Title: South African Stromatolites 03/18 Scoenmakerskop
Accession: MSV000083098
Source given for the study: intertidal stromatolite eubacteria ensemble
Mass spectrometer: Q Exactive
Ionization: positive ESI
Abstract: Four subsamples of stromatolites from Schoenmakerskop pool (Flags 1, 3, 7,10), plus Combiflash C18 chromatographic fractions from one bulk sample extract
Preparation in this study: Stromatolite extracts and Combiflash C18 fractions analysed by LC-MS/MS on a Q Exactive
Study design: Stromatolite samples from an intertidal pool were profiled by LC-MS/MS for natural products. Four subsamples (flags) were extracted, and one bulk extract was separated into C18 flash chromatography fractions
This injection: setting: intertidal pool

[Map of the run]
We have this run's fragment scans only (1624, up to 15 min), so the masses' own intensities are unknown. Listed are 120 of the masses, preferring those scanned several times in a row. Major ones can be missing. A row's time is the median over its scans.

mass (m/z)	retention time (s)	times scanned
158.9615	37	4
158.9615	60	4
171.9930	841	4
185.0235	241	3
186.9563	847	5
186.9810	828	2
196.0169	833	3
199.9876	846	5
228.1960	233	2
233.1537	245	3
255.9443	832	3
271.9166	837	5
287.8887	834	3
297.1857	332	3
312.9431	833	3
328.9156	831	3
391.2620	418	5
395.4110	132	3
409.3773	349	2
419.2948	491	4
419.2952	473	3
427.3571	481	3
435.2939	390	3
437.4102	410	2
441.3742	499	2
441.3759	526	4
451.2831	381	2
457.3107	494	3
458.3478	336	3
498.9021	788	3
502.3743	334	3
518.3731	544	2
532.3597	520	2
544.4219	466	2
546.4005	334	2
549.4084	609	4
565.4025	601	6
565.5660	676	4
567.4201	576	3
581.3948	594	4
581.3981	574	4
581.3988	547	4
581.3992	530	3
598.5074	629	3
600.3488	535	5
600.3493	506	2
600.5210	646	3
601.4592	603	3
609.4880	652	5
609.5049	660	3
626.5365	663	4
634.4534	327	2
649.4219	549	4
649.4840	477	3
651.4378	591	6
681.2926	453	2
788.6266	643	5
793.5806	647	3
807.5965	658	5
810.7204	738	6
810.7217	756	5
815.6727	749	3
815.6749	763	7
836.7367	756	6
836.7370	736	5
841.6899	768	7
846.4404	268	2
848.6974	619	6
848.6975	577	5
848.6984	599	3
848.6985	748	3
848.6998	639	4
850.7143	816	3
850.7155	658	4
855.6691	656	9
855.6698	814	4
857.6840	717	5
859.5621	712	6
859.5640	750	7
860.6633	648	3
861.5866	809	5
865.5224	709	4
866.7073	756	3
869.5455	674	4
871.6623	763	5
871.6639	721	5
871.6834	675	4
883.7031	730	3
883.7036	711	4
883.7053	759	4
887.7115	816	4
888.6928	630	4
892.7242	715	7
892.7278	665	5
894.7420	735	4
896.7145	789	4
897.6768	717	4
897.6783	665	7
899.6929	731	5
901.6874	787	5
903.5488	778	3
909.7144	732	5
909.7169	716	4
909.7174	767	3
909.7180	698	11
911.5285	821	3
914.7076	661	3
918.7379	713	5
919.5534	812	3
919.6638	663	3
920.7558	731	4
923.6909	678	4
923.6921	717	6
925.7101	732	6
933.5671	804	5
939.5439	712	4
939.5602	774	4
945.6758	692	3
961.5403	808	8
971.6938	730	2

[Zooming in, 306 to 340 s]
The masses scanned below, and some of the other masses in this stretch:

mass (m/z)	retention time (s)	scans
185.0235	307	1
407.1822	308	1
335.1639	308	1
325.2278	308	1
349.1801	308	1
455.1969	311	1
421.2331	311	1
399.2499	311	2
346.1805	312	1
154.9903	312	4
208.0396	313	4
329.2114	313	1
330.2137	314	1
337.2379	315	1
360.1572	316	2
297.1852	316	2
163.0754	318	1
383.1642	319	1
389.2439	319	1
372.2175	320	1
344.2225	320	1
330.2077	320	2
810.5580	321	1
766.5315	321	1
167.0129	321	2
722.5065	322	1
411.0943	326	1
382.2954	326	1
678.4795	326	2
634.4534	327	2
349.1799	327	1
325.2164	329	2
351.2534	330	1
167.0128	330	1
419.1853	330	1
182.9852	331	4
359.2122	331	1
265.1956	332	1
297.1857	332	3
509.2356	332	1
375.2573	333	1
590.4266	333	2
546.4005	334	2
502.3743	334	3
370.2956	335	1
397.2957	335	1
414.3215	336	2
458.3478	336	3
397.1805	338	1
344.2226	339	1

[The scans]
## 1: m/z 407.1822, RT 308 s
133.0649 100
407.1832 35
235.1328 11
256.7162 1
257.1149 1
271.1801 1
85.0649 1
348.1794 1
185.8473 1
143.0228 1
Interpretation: Ion formula probably C23H28NaO5+.
Peaks: 133.0649: C9H9O+; 235.1328: C14H19O3+; 407.1832: precursor

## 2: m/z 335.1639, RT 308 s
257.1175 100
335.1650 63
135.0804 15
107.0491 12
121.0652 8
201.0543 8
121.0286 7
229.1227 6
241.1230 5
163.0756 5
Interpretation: Losses from the precursor: C6H6 to 257.1175. Ranked ion formulas (unconfirmed): C22H23O3+, score 0.87. Under C22H23O3+: peaks explained: 257.1175 C16H17O3+, 241.1230 C16H17O2+, 229.1227 C15H17O2+, 201.0543 C12H9O3+, 163.0756 C10H11O2+, 135.0804 C9H11O+, 121.0652 C8H9O+, 121.0286 C7H5O2+, 107.0491 C7H7O+. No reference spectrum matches.

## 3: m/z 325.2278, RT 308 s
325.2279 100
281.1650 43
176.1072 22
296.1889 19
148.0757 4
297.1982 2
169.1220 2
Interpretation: Composition C21H29N2O+; not identified further.
Peaks: 148.0757: C9H10NO+; 176.1072: C11H14NO+; 281.1650: C18H21N2O+ loss of C3H8; 296.1889: C19H24N2O+•; 325.2279: precursor

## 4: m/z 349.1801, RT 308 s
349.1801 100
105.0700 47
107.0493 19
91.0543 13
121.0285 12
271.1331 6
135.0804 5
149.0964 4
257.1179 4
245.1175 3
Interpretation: Ion C23H25O3+, likely [M+H]+ of C23H24O3; structure open.
Peaks: 91.0543: C7H7+; 105.0700: C8H9+; 107.0493: C7H7O+; 121.0285: C7H5O2+; 135.0804: C9H11O+; 149.0964: C10H13O+; 245.1175: C15H17O3+; 257.1179: C16H17O3+ loss of C7H8; 271.1331: C17H19O3+ loss of C6H6; 349.1801: precursor

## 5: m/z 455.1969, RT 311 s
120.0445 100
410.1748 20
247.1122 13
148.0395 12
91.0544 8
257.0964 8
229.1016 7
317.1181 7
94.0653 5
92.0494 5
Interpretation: Losses from the precursor: CH3NO to 410.1748. Ranked ion formulas (unconfirmed): C28H27N2O4+, score 0.71. If right, neutral C28H26N2O4, [M+H]+. Under C28H27N2O4+: assigned ions: 410.1748 C27H24NO3+, 317.1181 C21H17O3+, 257.0964 C19H13O+, 247.1122 C18H15O+, 229.1016 C18H13+, 148.0395 C8H6NO2+, 120.0445 C7H6NO+, 94.0653 C6H8N+, 92.0494 C6H6N+, 91.0544 C7H7+. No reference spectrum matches.

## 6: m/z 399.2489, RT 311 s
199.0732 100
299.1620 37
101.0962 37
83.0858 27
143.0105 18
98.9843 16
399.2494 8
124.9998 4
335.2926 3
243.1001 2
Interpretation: Likely Tri(butoxyethyl)phosphate, CCCCOCCOP(=O)(OCCOCCCC)OCCOCCCC or a close isomer (C18H39O7P, [M+H]+). Likely class: Organic phosphoric acids and derivatives.
Possible structures for C18H39O7P [M+H]+ (probability): Tri(butoxyethyl)phosphate, CCCCOCCOP(=O)(OCCOCCCC)OCCOCCCC, p=0.39; other, p=0.61
Peaks: 83.0858: C6H11+; 98.9843: H4O4P+; 101.0962: C6H13O+; 124.9998: C2H6O4P+; 143.0105: C2H8O5P+; 199.0732: C6H16O5P+; 299.1620: C12H28O6P+; 399.2494: precursor

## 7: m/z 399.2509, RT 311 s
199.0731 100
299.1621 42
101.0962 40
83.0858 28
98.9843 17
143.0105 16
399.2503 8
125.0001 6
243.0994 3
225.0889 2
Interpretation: Neutral formula C18H39O7P ([M+H]+); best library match Tri(butoxyethyl)phosphate, SMILES CCCCOCCOP(=O)(OCCOCCCC)OCCOCCCC. Stereochemistry is not determined.
Peaks: 83.0858: C6H11+; 98.9843: H4O4P+; 101.0962: C6H13O+ (*CCOCCCC); 125.0001: C2H6O4P+; 143.0105: C2H8O5P+; 199.0731: C6H16O5P+; 225.0889: C8H18O5P+; 243.0994: C8H20O6P+; 299.1621: C12H28O6P+ (*OP(=O)(OCCOCCCC)OCCOCCCC); 399.2503: precursor

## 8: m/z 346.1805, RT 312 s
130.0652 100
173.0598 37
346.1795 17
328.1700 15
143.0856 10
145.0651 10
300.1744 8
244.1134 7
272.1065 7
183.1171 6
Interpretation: Composition C23H24NO2+; not identified further. Likely class: Indoles and derivatives.
Peaks: 130.0652: C9H8N+; 143.0856: C11H11+; 145.0651: C10H9O+; 173.0598: C11H9O2+; 183.1171: C14H15+; 272.1065: C19H14NO+ loss of C4H10O; 300.1744: C22H22N+ loss of CH2O2; 328.1700: C23H22NO+ loss of H2O; 346.1795: precursor

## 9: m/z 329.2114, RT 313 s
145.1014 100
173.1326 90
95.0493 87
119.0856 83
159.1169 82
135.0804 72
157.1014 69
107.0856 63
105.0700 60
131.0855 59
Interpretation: Composition C21H29O3+; not identified further.
Peaks: 95.0493: C6H7O+; 105.0700: C8H9+; 107.0856: C8H11+; 119.0856: C9H11+; 131.0855: C10H11+; 135.0804: C9H11O+; 145.1014: C11H13+; 157.1014: C12H13+; 159.1169: C12H15+; 173.1326: C13H17+

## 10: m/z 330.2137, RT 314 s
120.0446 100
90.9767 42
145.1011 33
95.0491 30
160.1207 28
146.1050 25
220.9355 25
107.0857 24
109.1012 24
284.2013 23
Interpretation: Ion formula probably C21H29O3+. The selected precursor is its M+1 isotope peak.

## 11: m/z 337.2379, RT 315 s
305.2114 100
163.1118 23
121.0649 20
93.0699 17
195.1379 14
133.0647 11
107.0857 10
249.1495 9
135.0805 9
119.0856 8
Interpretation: Composition C20H33O4+; not identified further.
Peaks: 93.0699: C7H9+; 107.0857: C8H11+; 119.0856: C9H11+; 121.0649: C8H9O+; 133.0647: C9H9O+; 135.0805: C9H11O+; 163.1118: C11H15O+; 195.1379: C12H19O2+; 249.1495: C15H21O3+ loss of C5H12O; 305.2114: C19H29O3+ loss of CH4O

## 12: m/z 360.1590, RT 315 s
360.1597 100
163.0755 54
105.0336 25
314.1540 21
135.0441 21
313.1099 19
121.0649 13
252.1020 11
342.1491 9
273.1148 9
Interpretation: Ion formula probably C23H22NO3+.
Peaks: 105.0336: C7H5O+; 121.0649: C8H9O+; 135.0441: C8H7O2+; 163.0755: C10H11O2+; 252.1020: C16H14NO2+; 273.1148: C19H15NO+•; 313.1099: C21H15NO2+•; 314.1540: C22H20NO+ loss of CH2O2; 342.1491: C23H20NO2+ loss of H2O; 360.1597: precursor

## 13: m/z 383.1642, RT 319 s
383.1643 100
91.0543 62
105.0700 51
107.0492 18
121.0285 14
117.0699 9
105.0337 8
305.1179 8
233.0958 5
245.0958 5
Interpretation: Ion C26H23O3+, likely [M+H]+ of C26H22O3; structure open.
Peaks: 91.0543: C7H7+; 105.0337: C7H5O+; 105.0700: C8H9+; 107.0492: C7H7O+; 117.0699: C9H9+; 121.0285: C7H5O2+; 233.0958: C17H13O+; 245.0958: C18H13O+; 305.1179: C20H17O3+ loss of C6H6; 383.1643: precursor

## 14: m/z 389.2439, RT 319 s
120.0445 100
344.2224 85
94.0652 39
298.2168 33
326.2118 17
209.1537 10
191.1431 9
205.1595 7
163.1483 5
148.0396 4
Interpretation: Composition C22H33N2O4+; not identified further.
Peaks: 94.0652: C6H8N+; 120.0445: C7H6NO+; 148.0396: C8H6NO2+; 163.1483: C12H19+; 191.1431: C13H19O+; 205.1595: C14H21O+; 209.1537: C13H21O2+; 298.2168: C20H28NO+ loss of C2H5NO3; 326.2118: C21H28NO2+ loss of CH5NO2; 344.2224: C21H30NO3+ loss of CH3NO

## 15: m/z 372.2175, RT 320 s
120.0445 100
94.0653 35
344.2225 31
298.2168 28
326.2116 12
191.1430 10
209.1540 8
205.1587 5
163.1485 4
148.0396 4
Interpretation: Composition C22H30NO4+; not identified further.
Peaks: 94.0653: C6H8N+; 120.0445: C7H6NO+; 163.1485: C12H19+; 191.1430: C13H19O+; 205.1587: C14H21O+; 209.1540: C13H21O2+; 298.2168: C20H28NO+ loss of C2H2O3; 326.2116: C21H28NO2+ loss of CH2O2; 344.2225: C21H30NO3+ loss of CO

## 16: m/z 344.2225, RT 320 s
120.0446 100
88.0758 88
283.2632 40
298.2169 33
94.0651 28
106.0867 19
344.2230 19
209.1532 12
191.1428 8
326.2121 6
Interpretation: Composition C21H30NO3+; not identified further.
Peaks: 88.0758: C4H10NO+; 94.0651: C6H8N+; 106.0867: C4H12NO2+; 120.0446: C7H6NO+; 191.1428: C13H19O+; 209.1532: C13H21O2+; 298.2169: C20H28NO+ loss of CH2O2; 326.2121: C21H28NO2+ loss of H2O; 344.2230: precursor

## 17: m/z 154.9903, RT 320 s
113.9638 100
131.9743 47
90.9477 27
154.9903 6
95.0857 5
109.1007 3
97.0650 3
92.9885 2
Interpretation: Likely iron adduct ion: FeC4H7N2O+.

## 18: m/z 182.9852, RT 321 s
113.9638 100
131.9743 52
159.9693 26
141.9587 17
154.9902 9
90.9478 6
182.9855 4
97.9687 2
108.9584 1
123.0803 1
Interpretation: Likely inorganic or metal-containing ion.

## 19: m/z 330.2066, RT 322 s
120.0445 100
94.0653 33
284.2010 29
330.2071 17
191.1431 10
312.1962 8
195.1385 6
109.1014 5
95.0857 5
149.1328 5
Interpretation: Composition C20H28NO3+; not identified further.
Peaks: 94.0653: C6H8N+; 95.0857: C7H11+; 109.1014: C8H13+; 120.0445: C7H6NO+; 149.1328: C11H17+; 191.1431: C13H19O+; 195.1385: C12H19O2+; 284.2010: C19H26NO+ loss of CH2O2; 312.1962: C20H26NO2+ loss of H2O; 330.2071: precursor

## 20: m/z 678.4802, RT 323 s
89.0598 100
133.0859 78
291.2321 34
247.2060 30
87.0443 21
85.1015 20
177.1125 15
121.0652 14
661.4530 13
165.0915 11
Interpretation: Tentatively CCCCCCCCCc1ccc(OCCOCCOCCOCCOCCOCCOCCOCCOCCOCCO)cc1 or a related isomer (C35H64O11, [M+NH4]+).
Possible structures for C35H64O11 [M+NH4]+ (probability): CCCCCCCCCc1ccc(OCCOCCOCCOCCOCCOCCOCCOCCOCCOCCO)cc1, p=0.17; CCCCCCC(C)(C)c1ccc(OCCOCCOCCOCCOCCOCCOCCOCCOCCOCCO)cc1, p=0.14; CC(C)CC(C)CC(C)c1ccc(OCCOCCOCCOCCOCCOCCOCCOCCOCCOCCO)cc1, p=0.06; other, p=0.63
Peaks: 85.1015: C6H13+; 87.0443: C4H7O2+; 89.0598: C4H9O2+; 121.0652: C8H9O+; 133.0859: C6H13O3+; 165.0915: C10H13O2+; 177.1125: C8H17O4+; 247.2060: C17H27O+; 291.2321: C19H31O2+; 661.4530: C35H65O11+ loss of NH3

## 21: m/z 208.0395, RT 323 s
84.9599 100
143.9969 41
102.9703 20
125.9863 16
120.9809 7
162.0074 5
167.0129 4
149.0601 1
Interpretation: Likely calcium adduct ion: CaC7H10N3O2+.

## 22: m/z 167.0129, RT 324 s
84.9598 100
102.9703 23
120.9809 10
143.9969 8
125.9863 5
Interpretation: Likely calcium adduct ion: CaC5H7N2O2+.

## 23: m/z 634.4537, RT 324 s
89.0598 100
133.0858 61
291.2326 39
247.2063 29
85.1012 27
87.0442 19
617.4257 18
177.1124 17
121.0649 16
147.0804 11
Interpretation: C33H60O10, [M+NH4]+: Nonoxynol-9 or an isomer (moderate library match). CCCCCCCCCc1ccc(OCCOCCOCCOCCOCCOCCOCCOCCOCCO)cc1.
Peaks: 85.1012: C6H13+; 87.0442: C4H7O2+; 89.0598: C4H9O2+; 121.0649: C8H9O+; 133.0858: C6H13O3+; 147.0804: C10H11O+; 177.1124: C8H17O4+; 247.2063: C17H27O+; 291.2326: C19H31O2+; 617.4257: C33H61O10+ loss of NH3

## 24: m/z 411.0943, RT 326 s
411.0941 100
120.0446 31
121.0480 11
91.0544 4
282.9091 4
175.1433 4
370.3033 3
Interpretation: By mass alone: 91.0544 C7H7+. Ranked ion formulas (unconfirmed): C19H15N4O7+, score 0.09. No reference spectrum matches.

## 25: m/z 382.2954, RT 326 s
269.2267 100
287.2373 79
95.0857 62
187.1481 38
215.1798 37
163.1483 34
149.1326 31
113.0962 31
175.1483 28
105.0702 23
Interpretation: Ion C22H40NO4+, likely [M+NH4]+ of C22H36O4; structure open.
Peaks: 95.0857: C7H11+; 105.0702: C8H9+; 113.0962: C7H13O+; 149.1326: C11H17+; 163.1483: C12H19+; 175.1483: C13H19+; 187.1481: C14H19+; 269.2267: C20H29+; 287.2373: C20H31O+

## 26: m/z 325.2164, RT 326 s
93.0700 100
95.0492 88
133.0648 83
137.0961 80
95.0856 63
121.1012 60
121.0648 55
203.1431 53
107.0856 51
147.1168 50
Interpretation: Composition C22H29O2+; not identified further.
Peaks: 93.0700: C7H9+; 95.0492: C6H7O+; 95.0856: C7H11+; 107.0856: C8H11+; 121.0648: C8H9O+; 121.1012: C9H13+; 133.0648: C9H9O+; 137.0961: C9H13O+; 147.1168: C11H15+; 203.1431: C14H19O+

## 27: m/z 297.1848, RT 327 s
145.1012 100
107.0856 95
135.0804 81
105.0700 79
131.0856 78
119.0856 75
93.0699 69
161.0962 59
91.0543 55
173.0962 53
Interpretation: Composition C20H25O2+; not identified further.
Peaks: 91.0543: C7H7+; 93.0699: C7H9+; 105.0700: C8H9+; 107.0856: C8H11+; 119.0856: C9H11+; 131.0856: C10H11+; 135.0804: C9H11O+; 145.1012: C11H13+; 161.0962: C11H13O+; 173.0962: C12H13O+

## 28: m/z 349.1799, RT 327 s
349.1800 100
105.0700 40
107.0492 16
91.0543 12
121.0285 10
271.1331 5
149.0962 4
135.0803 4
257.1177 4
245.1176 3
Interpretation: Ion C23H25O3+, likely [M+H]+ of C23H24O3; structure open.
Peaks: 91.0543: C7H7+; 105.0700: C8H9+; 107.0492: C7H7O+; 121.0285: C7H5O2+; 135.0803: C9H11O+; 149.0962: C10H13O+; 245.1176: C15H17O3+; 257.1177: C16H17O3+ loss of C7H8; 271.1331: C17H19O3+ loss of C6H6; 349.1800: precursor

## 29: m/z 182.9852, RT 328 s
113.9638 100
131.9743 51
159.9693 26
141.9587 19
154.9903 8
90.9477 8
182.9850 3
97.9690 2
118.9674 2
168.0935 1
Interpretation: Likely inorganic or metal-containing ion.

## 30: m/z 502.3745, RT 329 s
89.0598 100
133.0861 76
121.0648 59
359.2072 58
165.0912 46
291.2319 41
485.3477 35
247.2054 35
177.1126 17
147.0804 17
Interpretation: Ion C27H52NO7+, likely [M+NH4]+ of C27H48O7; structure open.
Possible structures for C27H48O7 [M+NH4]+ (probability): CCCCCCC(C)(C)c1ccc(OCCOCCOCCOCCOCCOCCO)cc1, p=0.21; CCCCCCCCCc1ccc(OCCOCCOCCOCCOCCOCCO)cc1, p=0.14; other, p=0.65
Peaks: 121.0648: C8H9O+; 147.0804: C10H11O+; 165.0912: C10H13O2+; 247.2054: C17H27O+; 359.2072: C18H31O7+; 485.3477: C27H49O7+ loss of NH3

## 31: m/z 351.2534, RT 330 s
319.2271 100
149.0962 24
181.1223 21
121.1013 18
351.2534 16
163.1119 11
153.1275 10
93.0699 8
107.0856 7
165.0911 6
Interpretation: Composition C21H35O4+; not identified further.
Peaks: 93.0699: C7H9+; 107.0856: C8H11+; 121.1013: C9H13+; 149.0962: C10H13O+; 153.1275: C10H17O+; 163.1119: C11H15O+; 165.0911: C10H13O2+; 181.1223: C11H17O2+; 319.2271: C20H31O3+ loss of CH4O; 351.2534: precursor

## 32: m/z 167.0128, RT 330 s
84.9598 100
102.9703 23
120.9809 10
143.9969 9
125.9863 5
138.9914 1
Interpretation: Likely inorganic or metal-containing ion.

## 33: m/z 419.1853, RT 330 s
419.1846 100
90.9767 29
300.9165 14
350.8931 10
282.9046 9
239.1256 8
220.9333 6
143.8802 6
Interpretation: Ion formula probably C24H28NaO5+. Another ion of the same compound would help confirm this.

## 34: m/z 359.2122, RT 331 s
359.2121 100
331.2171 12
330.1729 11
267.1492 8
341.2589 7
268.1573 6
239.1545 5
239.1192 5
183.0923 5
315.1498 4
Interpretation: Ion C24H27N2O+, likely [M+H]+ of C24H26N2O; structure open.
Peaks: 183.0923: C12H11N2+; 239.1545: C16H19N2+; 267.1492: C17H19N2O+ loss of C7H8; 268.1573: C17H20N2O+•; 315.1498: C21H19N2O+ loss of C3H8; 330.1729: C22H22N2O+•; 331.2171: C23H27N2+ loss of CO; 359.2121: precursor

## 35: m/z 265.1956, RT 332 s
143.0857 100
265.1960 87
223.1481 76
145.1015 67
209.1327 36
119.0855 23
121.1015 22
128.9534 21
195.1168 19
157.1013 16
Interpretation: Composition C20H25+; not identified further.
Peaks: 119.0855: C9H11+; 121.1015: C9H13+; 143.0857: C11H11+; 145.1015: C11H13+; 157.1013: C12H13+; 195.1168: C15H15+ loss of C5H10; 209.1327: C16H17+ loss of C4H8; 223.1481: C17H19+ loss of C3H6; 265.1960: precursor

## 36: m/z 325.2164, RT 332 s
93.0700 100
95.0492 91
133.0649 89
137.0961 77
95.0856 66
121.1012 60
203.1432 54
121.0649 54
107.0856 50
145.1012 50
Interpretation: Composition C22H29O2+; not identified further.
Peaks: 93.0700: C7H9+; 95.0492: C6H7O+; 95.0856: C7H11+; 107.0856: C8H11+; 121.0649: C8H9O+; 121.1012: C9H13+; 133.0649: C9H9O+; 137.0961: C9H13O+; 145.1012: C11H13+; 203.1432: C14H19O+

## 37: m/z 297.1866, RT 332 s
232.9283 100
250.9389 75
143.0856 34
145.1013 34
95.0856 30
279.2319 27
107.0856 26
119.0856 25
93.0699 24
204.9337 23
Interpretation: Ion formula probably C20H25O2+. A better scan would help confirm this.
Possible structures for C20H24O2 [M+H]+ (probability): crocetin dialdehyde, CC(C=O)=CC=CC(C)=CC=CC=C(C)C=CC=C(C)C=O, p=0.18; CC1=CC(c2occc2C)CC(C)(C=Cc2occc2C)C1, p=0.05; other, p=0.77
Peaks: 93.0699: C7H9+; 95.0856: C7H11+; 107.0856: C8H11+; 119.0856: C9H11+; 143.0856: C11H11+; 145.1013: C11H13+

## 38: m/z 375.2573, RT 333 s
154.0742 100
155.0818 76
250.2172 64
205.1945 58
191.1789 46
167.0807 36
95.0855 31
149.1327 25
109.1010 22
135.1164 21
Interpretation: By mass alone: 155.0818 C7H11N2O2+, 149.1327 C11H17+, 135.1164 C10H15+, 109.1010 C8H13+, 95.0855 C7H11+. No formula scored well. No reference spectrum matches.

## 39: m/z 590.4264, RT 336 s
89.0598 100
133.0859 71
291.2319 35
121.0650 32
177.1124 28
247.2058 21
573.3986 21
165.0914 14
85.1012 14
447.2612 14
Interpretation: Tentatively CCCCCCCCCc1ccc(OCCOCCOCCOCCOCCOCCOCCOCCO)cc1 or a related isomer (C31H56O9, [M+NH4]+).
Possible structures for C31H56O9 [M+NH4]+ (probability): CCCCCCCCCc1ccc(OCCOCCOCCOCCOCCOCCOCCOCCO)cc1, p=0.30; CCCCCCC(C)(C)c1ccc(OCCOCCOCCOCCOCCOCCOCCOCCO)cc1, p=0.20; other, p=0.50
Peaks: 85.1012: C6H13+; 121.0650: C8H9O+; 165.0914: C10H13O2+; 247.2058: C17H27O+; 291.2319: C19H31O2+; 573.3986: C31H57O9+ loss of NH3

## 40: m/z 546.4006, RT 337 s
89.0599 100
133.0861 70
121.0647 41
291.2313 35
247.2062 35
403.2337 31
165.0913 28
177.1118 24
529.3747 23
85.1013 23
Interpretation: Tentatively CCCCCCCCCc1ccc(OCCOCCOCCOCCOCCOCCOCCO)cc1 or a related isomer (C29H52O8, [M+NH4]+).
Possible structures for C29H52O8 [M+NH4]+ (probability): CCCCCCCCCc1ccc(OCCOCCOCCOCCOCCOCCOCCO)cc1, p=0.22; CCCCCCC(C)(C)c1ccc(OCCOCCOCCOCCOCCOCCOCCO)cc1, p=0.18; other, p=0.60
Peaks: 85.1013: C6H13+; 121.0647: C8H9O+; 165.0913: C10H13O2+; 247.2062: C17H27O+; 291.2313: C19H31O2+; 403.2337: C20H35O8+; 529.3747: C29H53O8+ loss of NH3

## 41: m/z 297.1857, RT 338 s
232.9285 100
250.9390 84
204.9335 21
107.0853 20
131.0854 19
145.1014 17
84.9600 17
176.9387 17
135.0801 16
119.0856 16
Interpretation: Ion formula probably C20H25O2+. Some main peaks are unassigned, so the spectrum may be mixed.

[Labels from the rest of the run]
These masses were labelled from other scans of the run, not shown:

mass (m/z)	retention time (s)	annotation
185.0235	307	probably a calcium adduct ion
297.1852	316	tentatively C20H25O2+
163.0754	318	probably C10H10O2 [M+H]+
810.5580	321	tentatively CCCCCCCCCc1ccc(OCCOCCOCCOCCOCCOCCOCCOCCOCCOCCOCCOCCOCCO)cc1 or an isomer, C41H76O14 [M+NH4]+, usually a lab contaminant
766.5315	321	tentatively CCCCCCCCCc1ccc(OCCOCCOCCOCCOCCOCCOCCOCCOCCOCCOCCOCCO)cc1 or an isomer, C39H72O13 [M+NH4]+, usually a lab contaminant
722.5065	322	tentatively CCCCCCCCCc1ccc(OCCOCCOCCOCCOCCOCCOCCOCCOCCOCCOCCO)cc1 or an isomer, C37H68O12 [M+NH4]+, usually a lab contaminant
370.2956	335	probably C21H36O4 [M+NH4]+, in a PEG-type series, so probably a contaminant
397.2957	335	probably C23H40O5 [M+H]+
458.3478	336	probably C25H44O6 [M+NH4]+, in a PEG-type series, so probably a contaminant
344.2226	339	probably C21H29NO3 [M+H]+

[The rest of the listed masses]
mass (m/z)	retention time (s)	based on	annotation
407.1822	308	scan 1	tentatively C23H28NaO5+
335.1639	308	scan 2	not assigned
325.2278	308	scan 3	C21H29N2O+
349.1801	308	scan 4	probably C23H24O3 [M+H]+
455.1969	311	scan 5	not assigned
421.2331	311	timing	probably [M+Na]+ of the molecule that gives 399.2499 (likely Tri(butoxyethyl)phosphate or an isomer), usually a lab contaminant
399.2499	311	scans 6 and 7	likely Tri(butoxyethyl)phosphate or an isomer, C18H39O7P [M+H]+, usually a lab contaminant
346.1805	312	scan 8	C23H24NO2+
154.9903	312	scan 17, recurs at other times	probably an iron adduct ion (perhaps background, or a peak's tail)
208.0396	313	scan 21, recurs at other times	probably a calcium adduct ion (perhaps background, or a peak's tail)
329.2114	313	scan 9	C21H29O3+
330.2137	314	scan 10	perhaps an isotope peak of C21H29O3+
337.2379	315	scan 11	C20H33O4+
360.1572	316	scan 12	tentatively C23H22NO3+
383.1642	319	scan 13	probably C26H22O3 [M+H]+
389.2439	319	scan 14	C22H33N2O4+
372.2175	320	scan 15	C22H30NO4+
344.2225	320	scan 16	C21H30NO3+
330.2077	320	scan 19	C20H28NO3+
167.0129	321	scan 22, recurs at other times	probably a calcium adduct ion (perhaps background, or a peak's tail)
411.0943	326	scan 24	not assigned
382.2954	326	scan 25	probably C22H36O4 [M+NH4]+
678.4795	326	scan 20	tentatively CCCCCCCCCc1ccc(OCCOCCOCCOCCOCCOCCOCCOCCOCCOCCO)cc1 or an isomer, C35H64O11 [M+NH4]+, usually a lab contaminant
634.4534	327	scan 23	tentatively Nonoxynol-9 or an isomer, C33H60O10 [M+NH4]+, usually a lab contaminant
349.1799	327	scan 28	probably C23H24O3 [M+H]+
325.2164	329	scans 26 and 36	C22H29O2+
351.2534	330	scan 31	C21H35O4+
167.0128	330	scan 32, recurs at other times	probably an inorganic or metal-containing ion (perhaps background, or a peak's tail)
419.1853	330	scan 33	tentatively C24H28NaO5+
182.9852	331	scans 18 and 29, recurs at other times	probably an inorganic or metal-containing ion (perhaps background, or a peak's tail)
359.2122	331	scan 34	probably C24H26N2O [M+H]+
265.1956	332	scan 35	C20H25+
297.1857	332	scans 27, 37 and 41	C20H25O2+
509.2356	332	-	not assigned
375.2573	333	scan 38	not assigned
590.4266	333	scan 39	tentatively CCCCCCCCCc1ccc(OCCOCCOCCOCCOCCOCCOCCOCCO)cc1 or an isomer, C31H56O9 [M+NH4]+, usually a lab contaminant
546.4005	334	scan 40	tentatively CCCCCCCCCc1ccc(OCCOCCOCCOCCOCCOCCOCCO)cc1 or an isomer, C29H52O8 [M+NH4]+, usually a lab contaminant
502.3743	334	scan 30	probably C27H48O7 [M+NH4]+, in a PEG-type series, so probably a contaminant
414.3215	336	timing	probably [M+NH4]+ of the molecule that gives 397.2957 (C23H40O5)
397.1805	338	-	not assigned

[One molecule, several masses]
- At 311 s, 2 masses probably come from one molecule, likely Tri(butoxyethyl)phosphate or an isomer (C18H39O7P), usually a lab contaminant: 399.2499 [M+H]+ and 421.2331 [M+Na]+.
- At 335 s, 2 masses probably come from one molecule, C23H40O5: 397.2957 [M+H]+ and 414.3215 [M+NH4]+.